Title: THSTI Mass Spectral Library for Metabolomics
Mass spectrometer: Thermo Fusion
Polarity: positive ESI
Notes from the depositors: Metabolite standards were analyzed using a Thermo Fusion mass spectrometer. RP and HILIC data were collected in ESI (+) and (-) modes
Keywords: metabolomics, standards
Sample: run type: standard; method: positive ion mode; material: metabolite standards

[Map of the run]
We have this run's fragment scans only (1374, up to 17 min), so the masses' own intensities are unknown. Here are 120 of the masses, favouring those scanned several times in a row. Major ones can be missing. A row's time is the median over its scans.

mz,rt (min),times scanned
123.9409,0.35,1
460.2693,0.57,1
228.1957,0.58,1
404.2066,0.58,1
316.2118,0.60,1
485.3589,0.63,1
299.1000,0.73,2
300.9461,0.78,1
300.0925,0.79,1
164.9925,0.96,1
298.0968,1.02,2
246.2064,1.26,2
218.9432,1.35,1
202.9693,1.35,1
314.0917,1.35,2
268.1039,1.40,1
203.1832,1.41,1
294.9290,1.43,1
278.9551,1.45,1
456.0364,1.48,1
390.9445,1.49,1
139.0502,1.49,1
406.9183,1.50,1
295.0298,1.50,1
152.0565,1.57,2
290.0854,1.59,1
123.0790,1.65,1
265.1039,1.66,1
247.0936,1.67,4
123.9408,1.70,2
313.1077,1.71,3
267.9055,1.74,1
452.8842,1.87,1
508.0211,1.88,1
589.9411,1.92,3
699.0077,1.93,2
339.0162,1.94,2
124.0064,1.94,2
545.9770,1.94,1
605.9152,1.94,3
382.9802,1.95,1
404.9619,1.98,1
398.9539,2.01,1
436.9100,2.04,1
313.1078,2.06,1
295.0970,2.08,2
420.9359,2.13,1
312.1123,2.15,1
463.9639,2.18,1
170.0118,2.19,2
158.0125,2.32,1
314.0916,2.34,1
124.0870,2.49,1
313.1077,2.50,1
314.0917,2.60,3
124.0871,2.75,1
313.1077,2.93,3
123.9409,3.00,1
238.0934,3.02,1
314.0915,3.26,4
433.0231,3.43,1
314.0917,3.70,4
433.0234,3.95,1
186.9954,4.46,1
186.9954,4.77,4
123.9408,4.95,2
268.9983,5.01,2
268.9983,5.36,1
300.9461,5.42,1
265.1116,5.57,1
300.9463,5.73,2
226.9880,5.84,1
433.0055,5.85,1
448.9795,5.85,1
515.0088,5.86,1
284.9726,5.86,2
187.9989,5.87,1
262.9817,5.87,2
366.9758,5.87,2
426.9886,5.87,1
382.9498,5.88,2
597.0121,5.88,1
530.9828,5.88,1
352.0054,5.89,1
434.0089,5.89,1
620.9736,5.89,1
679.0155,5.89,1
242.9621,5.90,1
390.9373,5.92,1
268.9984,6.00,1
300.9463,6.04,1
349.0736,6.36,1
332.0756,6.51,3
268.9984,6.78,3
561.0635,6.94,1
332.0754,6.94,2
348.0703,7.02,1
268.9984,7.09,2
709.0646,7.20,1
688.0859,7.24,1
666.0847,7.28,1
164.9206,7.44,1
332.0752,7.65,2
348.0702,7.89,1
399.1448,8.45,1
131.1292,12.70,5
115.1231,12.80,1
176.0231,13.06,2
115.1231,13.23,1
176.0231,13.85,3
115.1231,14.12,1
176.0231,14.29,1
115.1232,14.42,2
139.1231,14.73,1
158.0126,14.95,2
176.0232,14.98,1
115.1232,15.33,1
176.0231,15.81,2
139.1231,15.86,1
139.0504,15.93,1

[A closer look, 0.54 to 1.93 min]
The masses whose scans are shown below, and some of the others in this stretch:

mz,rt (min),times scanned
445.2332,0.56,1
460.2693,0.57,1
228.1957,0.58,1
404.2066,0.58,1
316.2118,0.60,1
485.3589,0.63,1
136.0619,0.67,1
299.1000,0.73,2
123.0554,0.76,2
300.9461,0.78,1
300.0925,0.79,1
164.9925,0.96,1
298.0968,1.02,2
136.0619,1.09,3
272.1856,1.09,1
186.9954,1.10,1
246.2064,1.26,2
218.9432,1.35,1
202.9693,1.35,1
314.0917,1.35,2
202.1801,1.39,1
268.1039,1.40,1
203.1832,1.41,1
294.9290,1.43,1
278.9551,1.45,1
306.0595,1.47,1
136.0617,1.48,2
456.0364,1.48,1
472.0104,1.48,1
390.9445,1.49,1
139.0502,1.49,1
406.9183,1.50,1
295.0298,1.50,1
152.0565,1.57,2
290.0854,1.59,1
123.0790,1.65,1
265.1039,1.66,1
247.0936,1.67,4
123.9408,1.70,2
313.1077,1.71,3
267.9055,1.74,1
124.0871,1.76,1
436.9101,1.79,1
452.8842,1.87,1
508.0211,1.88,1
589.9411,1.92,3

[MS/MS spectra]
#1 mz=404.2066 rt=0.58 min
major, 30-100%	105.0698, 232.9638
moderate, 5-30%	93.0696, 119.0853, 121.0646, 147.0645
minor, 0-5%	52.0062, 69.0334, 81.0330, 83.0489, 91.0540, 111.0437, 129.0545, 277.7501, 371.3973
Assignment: Ion formula probably C22H30NO6+. A better scan would help confirm this. Some main peaks are unassigned, so the spectrum may be mixed.

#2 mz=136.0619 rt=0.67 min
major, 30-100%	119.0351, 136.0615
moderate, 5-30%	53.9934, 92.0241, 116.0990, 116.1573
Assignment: Ion formula C5H6N5+; adduct and structure open. Estimated probability 1.00. Class: Imidazopyrimidines.
Peak assignments: 92.0241 = C4H2N3+ loss of CH4N2 | 119.0351 = C5H3N4+ loss of NH3 | 136.0615 = C5H6N5+ precursor

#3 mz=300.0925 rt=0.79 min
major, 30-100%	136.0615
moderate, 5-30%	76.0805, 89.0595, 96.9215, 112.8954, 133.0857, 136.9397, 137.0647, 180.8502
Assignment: Low-mass fragments fit 136.0615 C5H6N5+, 89.0595 C4H9O2+. Possible markers: 136.0615 (protonated adenine).

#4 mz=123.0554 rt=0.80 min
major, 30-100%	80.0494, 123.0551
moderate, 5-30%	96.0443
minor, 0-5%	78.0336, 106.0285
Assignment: Likely Nicotinamide, NC(=O)c1cccnc1 (C6H6N2O, [M+H]+). Estimated probability 0.89. Class: Pyridines and derivatives.
Possible structures for C6H6N2O [M+H]+ (probability): Nicotinamide, NC(=O)c1cccnc1: 0.89 | none of these: 0.11
Peak assignments: 80.0494 = C5H6N+ loss of HNCO | 96.0443 = C5H6NO+ loss of HCN | 123.0551 = C6H7N2O+ precursor

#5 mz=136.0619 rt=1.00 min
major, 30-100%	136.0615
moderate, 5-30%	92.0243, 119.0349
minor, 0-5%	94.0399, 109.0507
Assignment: Ion formula C5H6N5+; adduct and structure open. Estimated probability 1.00. Class: Imidazopyrimidines.
Peak assignments: 92.0243 = C4H2N3+ loss of CH4N2 | 94.0399 = C4H4N3+ loss of CH2N2 | 109.0507 = C4H5N4+ loss of HCN | 119.0349 = C5H3N4+ loss of NH3 | 136.0615 = C5H6N5+ precursor

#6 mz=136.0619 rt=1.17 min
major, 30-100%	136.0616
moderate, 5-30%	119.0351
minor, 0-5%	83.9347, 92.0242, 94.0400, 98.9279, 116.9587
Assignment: Ion formula C5H6N5+; adduct and structure open. Estimated probability 1.00.
Peak assignments: 92.0242 = C4H2N3+ loss of CH4N2 | 94.0400 = C4H4N3+ loss of CH2N2 | 119.0351 = C5H3N4+ loss of NH3 | 136.0616 = C5H6N5+ precursor

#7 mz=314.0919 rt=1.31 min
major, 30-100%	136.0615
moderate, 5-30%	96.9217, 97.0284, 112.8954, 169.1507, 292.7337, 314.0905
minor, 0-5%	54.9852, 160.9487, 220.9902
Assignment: Ion formula probably C11H16N5O4S+. Estimated probability 0.63.
Possible structures for C11H15N5O4S [M+H]+ (probability): 5'-Deoxy-5'-(methylsulfinyl)adenosine, C[S+]([O-])CC1OC(n2cnc3c(N)ncnc32)C(O)C1O: 0.29 | Nc1ncnc2c1ncn2C1OC(COCS)C(O)C1O: 0.06 | none of these: 0.65
Peak assignments: 97.0284 = C5H5O2+ | 136.0615 = C5H6N5+ | 314.0905 = C11H16N5O4S+ precursor

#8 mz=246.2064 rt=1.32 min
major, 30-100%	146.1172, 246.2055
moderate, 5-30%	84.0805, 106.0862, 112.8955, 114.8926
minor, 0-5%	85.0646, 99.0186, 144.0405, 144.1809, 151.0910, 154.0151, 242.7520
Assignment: Ion C13H28NO3+, likely [M+H]+ of C13H27NO3; structure open. Estimated probability 0.96.
Possible structures for C13H27NO3 [M+H]+ (probability): CC1(C)CC(O)CC(C)(C)N1CCOCCO (in silico): 0.17 | CC(C)(O)CON1C(C)(C)CC(O)CC1(C)C: 0.09 | none of these: 0.74
Peak assignments: 84.0805 = C5H10N+ | 85.0646 = C5H9O+ | 106.0862 = C4H12NO2+ | 146.1172 = C7H16NO2+ | 246.2055 = C13H28NO3+ precursor

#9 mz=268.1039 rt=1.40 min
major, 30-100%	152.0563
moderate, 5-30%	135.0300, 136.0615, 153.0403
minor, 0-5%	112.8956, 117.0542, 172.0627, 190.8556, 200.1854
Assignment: [M+H]+ of C10H13N5O4; best candidate, uncertain: 2'-Deoxyguanosine, N=c1nc(O)c2ncn(C3CC(O)C(CO)O3)c2[nH]1. Estimated probability 0.57. Class: Purine nucleosides.
Possible structures for C10H13N5O4 [M+H]+ (probability): 2'-Deoxyguanosine, N=c1nc(O)c2ncn(C3CC(O)C(CO)O3)c2[nH]1: 0.57 | none of these: 0.43
Peak assignments: 135.0300 = C5H3N4O+ | 136.0615 = C5H6N5+ | 152.0563 = C5H6N5O+ | 153.0403 = C5H5N4O2+

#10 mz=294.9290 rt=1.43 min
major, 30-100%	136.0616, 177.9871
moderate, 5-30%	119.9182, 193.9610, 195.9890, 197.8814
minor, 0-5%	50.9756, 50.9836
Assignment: Likely inorganic or metal-containing ion. Estimated probability 0.65.

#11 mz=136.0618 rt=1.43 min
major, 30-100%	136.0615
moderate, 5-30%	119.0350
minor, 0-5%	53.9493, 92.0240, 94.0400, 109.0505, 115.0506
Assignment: Ion formula C5H6N5+; adduct and structure open. Estimated probability 1.00. Class: Imidazopyrimidines.
Peak assignments: 92.0240 = C4H2N3+ loss of CH4N2 | 94.0400 = C4H4N3+ loss of CH2N2 | 109.0505 = C4H5N4+ loss of HCN | 119.0350 = C5H3N4+ loss of NH3 | 136.0615 = C5H6N5+ precursor

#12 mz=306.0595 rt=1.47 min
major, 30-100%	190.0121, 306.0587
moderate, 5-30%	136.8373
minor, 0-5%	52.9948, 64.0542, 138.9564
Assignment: Appears at about the same time as scan 9, and the two masses fit one molecule, C10H13N5O4, as [M+H]+ there and [M+K]+ here. The ion is then C10H13KN5O4+.
Peak assignments: 190.0121 = C5H5KN5O+ | 306.0587 = C10H13KN5O4+ precursor

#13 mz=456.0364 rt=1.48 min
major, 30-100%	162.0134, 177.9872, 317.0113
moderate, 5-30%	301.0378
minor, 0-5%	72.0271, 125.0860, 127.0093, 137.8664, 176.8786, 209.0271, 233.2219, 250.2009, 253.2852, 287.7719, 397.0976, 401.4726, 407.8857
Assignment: Ranked ion formulas (unconfirmed): C19H15NNaO9S+ 0.11.

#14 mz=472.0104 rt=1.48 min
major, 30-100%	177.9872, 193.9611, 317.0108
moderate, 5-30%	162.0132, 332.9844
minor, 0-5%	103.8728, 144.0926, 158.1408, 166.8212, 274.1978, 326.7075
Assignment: Likely inorganic or metal-containing ion. Estimated probability 0.65.

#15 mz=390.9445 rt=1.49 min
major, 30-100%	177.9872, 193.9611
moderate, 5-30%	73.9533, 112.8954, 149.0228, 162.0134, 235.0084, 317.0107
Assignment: Likely inorganic or metal-containing ion. Estimated probability 0.65.

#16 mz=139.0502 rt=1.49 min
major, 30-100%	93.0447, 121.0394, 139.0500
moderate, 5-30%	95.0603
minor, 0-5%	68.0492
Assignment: Likely Urocanic acid, O=C(O)C=Cc1cnc[nH]1 (C6H6N2O2, [M+H]+). Estimated probability 0.81. Class: Azoles.
Possible structures for C6H6N2O2 [M+H]+ (probability): Urocanic acid, O=C(O)C=Cc1cnc[nH]1: 0.81 | none of these: 0.19
Peak assignments: 93.0447 = C5H5N2+ loss of CH2O2 | 95.0603 = C5H7N2+ loss of CO2 | 121.0394 = C6H5N2O+ loss of H2O | 139.0500 = C6H7N2O2+ precursor

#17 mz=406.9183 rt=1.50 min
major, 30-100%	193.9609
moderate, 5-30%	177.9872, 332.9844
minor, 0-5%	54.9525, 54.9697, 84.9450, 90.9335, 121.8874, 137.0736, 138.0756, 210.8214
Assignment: Likely inorganic or metal-containing ion. Estimated probability 0.65.

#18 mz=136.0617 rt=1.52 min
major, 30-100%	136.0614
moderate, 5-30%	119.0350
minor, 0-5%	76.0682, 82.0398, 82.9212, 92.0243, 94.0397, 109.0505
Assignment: Neutral formula C5H5N5 ([M+H]+); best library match Adenine, SMILES Nc1ncnc2[nH]cnc12. Belongs to Organoheterocyclic compounds > Imidazopyrimidines.
Peak assignments: 82.0398 = C3H4N3+ loss of C2H2N2 | 92.0243 = C4H2N3+ loss of CH4N2 | 94.0397 = C4H4N3+ loss of CH2N2 | 109.0505 = C4H5N4+ loss of HCN | 119.0350 = C5H3N4+ loss of NH3 | 136.0614 = C5H6N5+ precursor

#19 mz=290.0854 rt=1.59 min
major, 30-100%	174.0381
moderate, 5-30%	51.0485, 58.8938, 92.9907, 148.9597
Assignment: Ion C10H13N5NaO4+, likely [M+Na]+ of C10H13N5O4; structure open. Another ion of the same compound would help confirm this. Estimated probability 0.77.
Peak assignments: 174.0381 = C5H5N5NaO+

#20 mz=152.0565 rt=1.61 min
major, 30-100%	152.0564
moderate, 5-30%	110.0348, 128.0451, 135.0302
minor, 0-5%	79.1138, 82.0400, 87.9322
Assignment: Ion formula C5H6N5O+; adduct and structure open. Estimated probability 1.00. Class: Imidazopyrimidines.
Peak assignments: 82.0400 = C3H4N3+ loss of C2H2N2O | 110.0348 = C4H4N3O+ loss of CH2N2 | 135.0302 = C5H3N4O+ loss of NH3 | 152.0564 = C5H6N5O+ precursor

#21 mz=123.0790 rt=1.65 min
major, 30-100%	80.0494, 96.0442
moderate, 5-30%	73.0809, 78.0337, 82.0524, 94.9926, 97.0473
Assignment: Low-mass fragments fit 80.0494 C5H6N+, 78.0337 C5H4N+.

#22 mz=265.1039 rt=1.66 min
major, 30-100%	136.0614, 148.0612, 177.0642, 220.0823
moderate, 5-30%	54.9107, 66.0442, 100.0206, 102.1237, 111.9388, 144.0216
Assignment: Neutral losses: CH3NO to 220.0823, C5H7NO3 to 136.0614. Low-mass fragments fit 148.0612 C6H6N5+, 136.0614 C5H6N5+. Possible markers: 136.0614 (protonated adenine). Ranked ion formulas (unconfirmed): C10H13N6O3+ 0.11.

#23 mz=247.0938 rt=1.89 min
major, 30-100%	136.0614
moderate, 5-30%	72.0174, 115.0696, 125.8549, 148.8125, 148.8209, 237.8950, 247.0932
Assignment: Ion formula probably C10H11N6O2+. Estimated probability 0.50.
Peak assignments: 136.0614 = C5H6N5+ | 247.0932 = C10H11N6O2+ precursor

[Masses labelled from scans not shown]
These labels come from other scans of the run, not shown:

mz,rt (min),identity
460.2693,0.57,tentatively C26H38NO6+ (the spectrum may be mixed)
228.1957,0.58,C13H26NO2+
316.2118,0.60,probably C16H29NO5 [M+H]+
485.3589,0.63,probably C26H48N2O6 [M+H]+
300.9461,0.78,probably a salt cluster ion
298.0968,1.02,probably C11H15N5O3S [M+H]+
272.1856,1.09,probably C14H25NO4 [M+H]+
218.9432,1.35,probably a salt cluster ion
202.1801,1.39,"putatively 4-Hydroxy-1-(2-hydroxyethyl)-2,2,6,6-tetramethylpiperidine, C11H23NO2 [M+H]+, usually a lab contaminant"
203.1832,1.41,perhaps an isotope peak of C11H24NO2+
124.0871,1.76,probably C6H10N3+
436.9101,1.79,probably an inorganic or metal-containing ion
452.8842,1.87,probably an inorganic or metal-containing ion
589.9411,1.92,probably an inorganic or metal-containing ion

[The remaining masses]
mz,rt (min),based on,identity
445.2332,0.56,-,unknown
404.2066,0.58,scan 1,tentatively C22H30NO6+ (the spectrum may be mixed)
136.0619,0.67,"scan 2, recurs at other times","C5H6N5+ (perhaps background, or a peak's tail)"
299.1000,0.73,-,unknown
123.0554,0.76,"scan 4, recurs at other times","likely Nicotinamide, C6H6N2O [M+H]+ (perhaps background, or a peak's tail)"
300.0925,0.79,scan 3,unknown
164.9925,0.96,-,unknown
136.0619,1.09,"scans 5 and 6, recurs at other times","C5H6N5+ (perhaps background, or a peak's tail)"
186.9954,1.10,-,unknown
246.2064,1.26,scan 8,probably C13H27NO3 [M+H]+
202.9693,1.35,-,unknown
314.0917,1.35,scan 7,tentatively C11H16N5O4S+
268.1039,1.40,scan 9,"tentatively 2'-Deoxyguanosine, C10H13N5O4 [M+H]+"
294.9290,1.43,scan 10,probably an inorganic or metal-containing ion
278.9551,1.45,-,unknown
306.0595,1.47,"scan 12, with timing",probably [M+K]+ of the molecule that gives 268.1039 (tentatively 2'-Deoxyguanosine)
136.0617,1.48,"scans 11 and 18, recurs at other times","putatively Adenine, C5H5N5 [M+H]+ (perhaps background, or a peak's tail)"
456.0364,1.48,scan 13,unknown
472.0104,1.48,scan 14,probably an inorganic or metal-containing ion
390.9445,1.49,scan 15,probably an inorganic or metal-containing ion
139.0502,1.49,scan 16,"likely Urocanic acid, C6H6N2O2 [M+H]+"
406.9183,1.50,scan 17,probably an inorganic or metal-containing ion
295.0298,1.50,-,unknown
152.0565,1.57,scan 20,C5H6N5O+
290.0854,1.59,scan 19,probably C10H13N5O4 [M+Na]+
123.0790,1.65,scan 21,unknown
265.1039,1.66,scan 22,unknown
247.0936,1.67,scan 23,tentatively C10H11N6O2+
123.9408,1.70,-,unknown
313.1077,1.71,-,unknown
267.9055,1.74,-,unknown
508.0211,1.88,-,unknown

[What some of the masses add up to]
- At 1.40 min, 2 masses probably come from one molecule, tentatively 2'-Deoxyguanosine (C10H13N5O4): 268.1039 [M+H]+ and 306.0595 [M+K]+.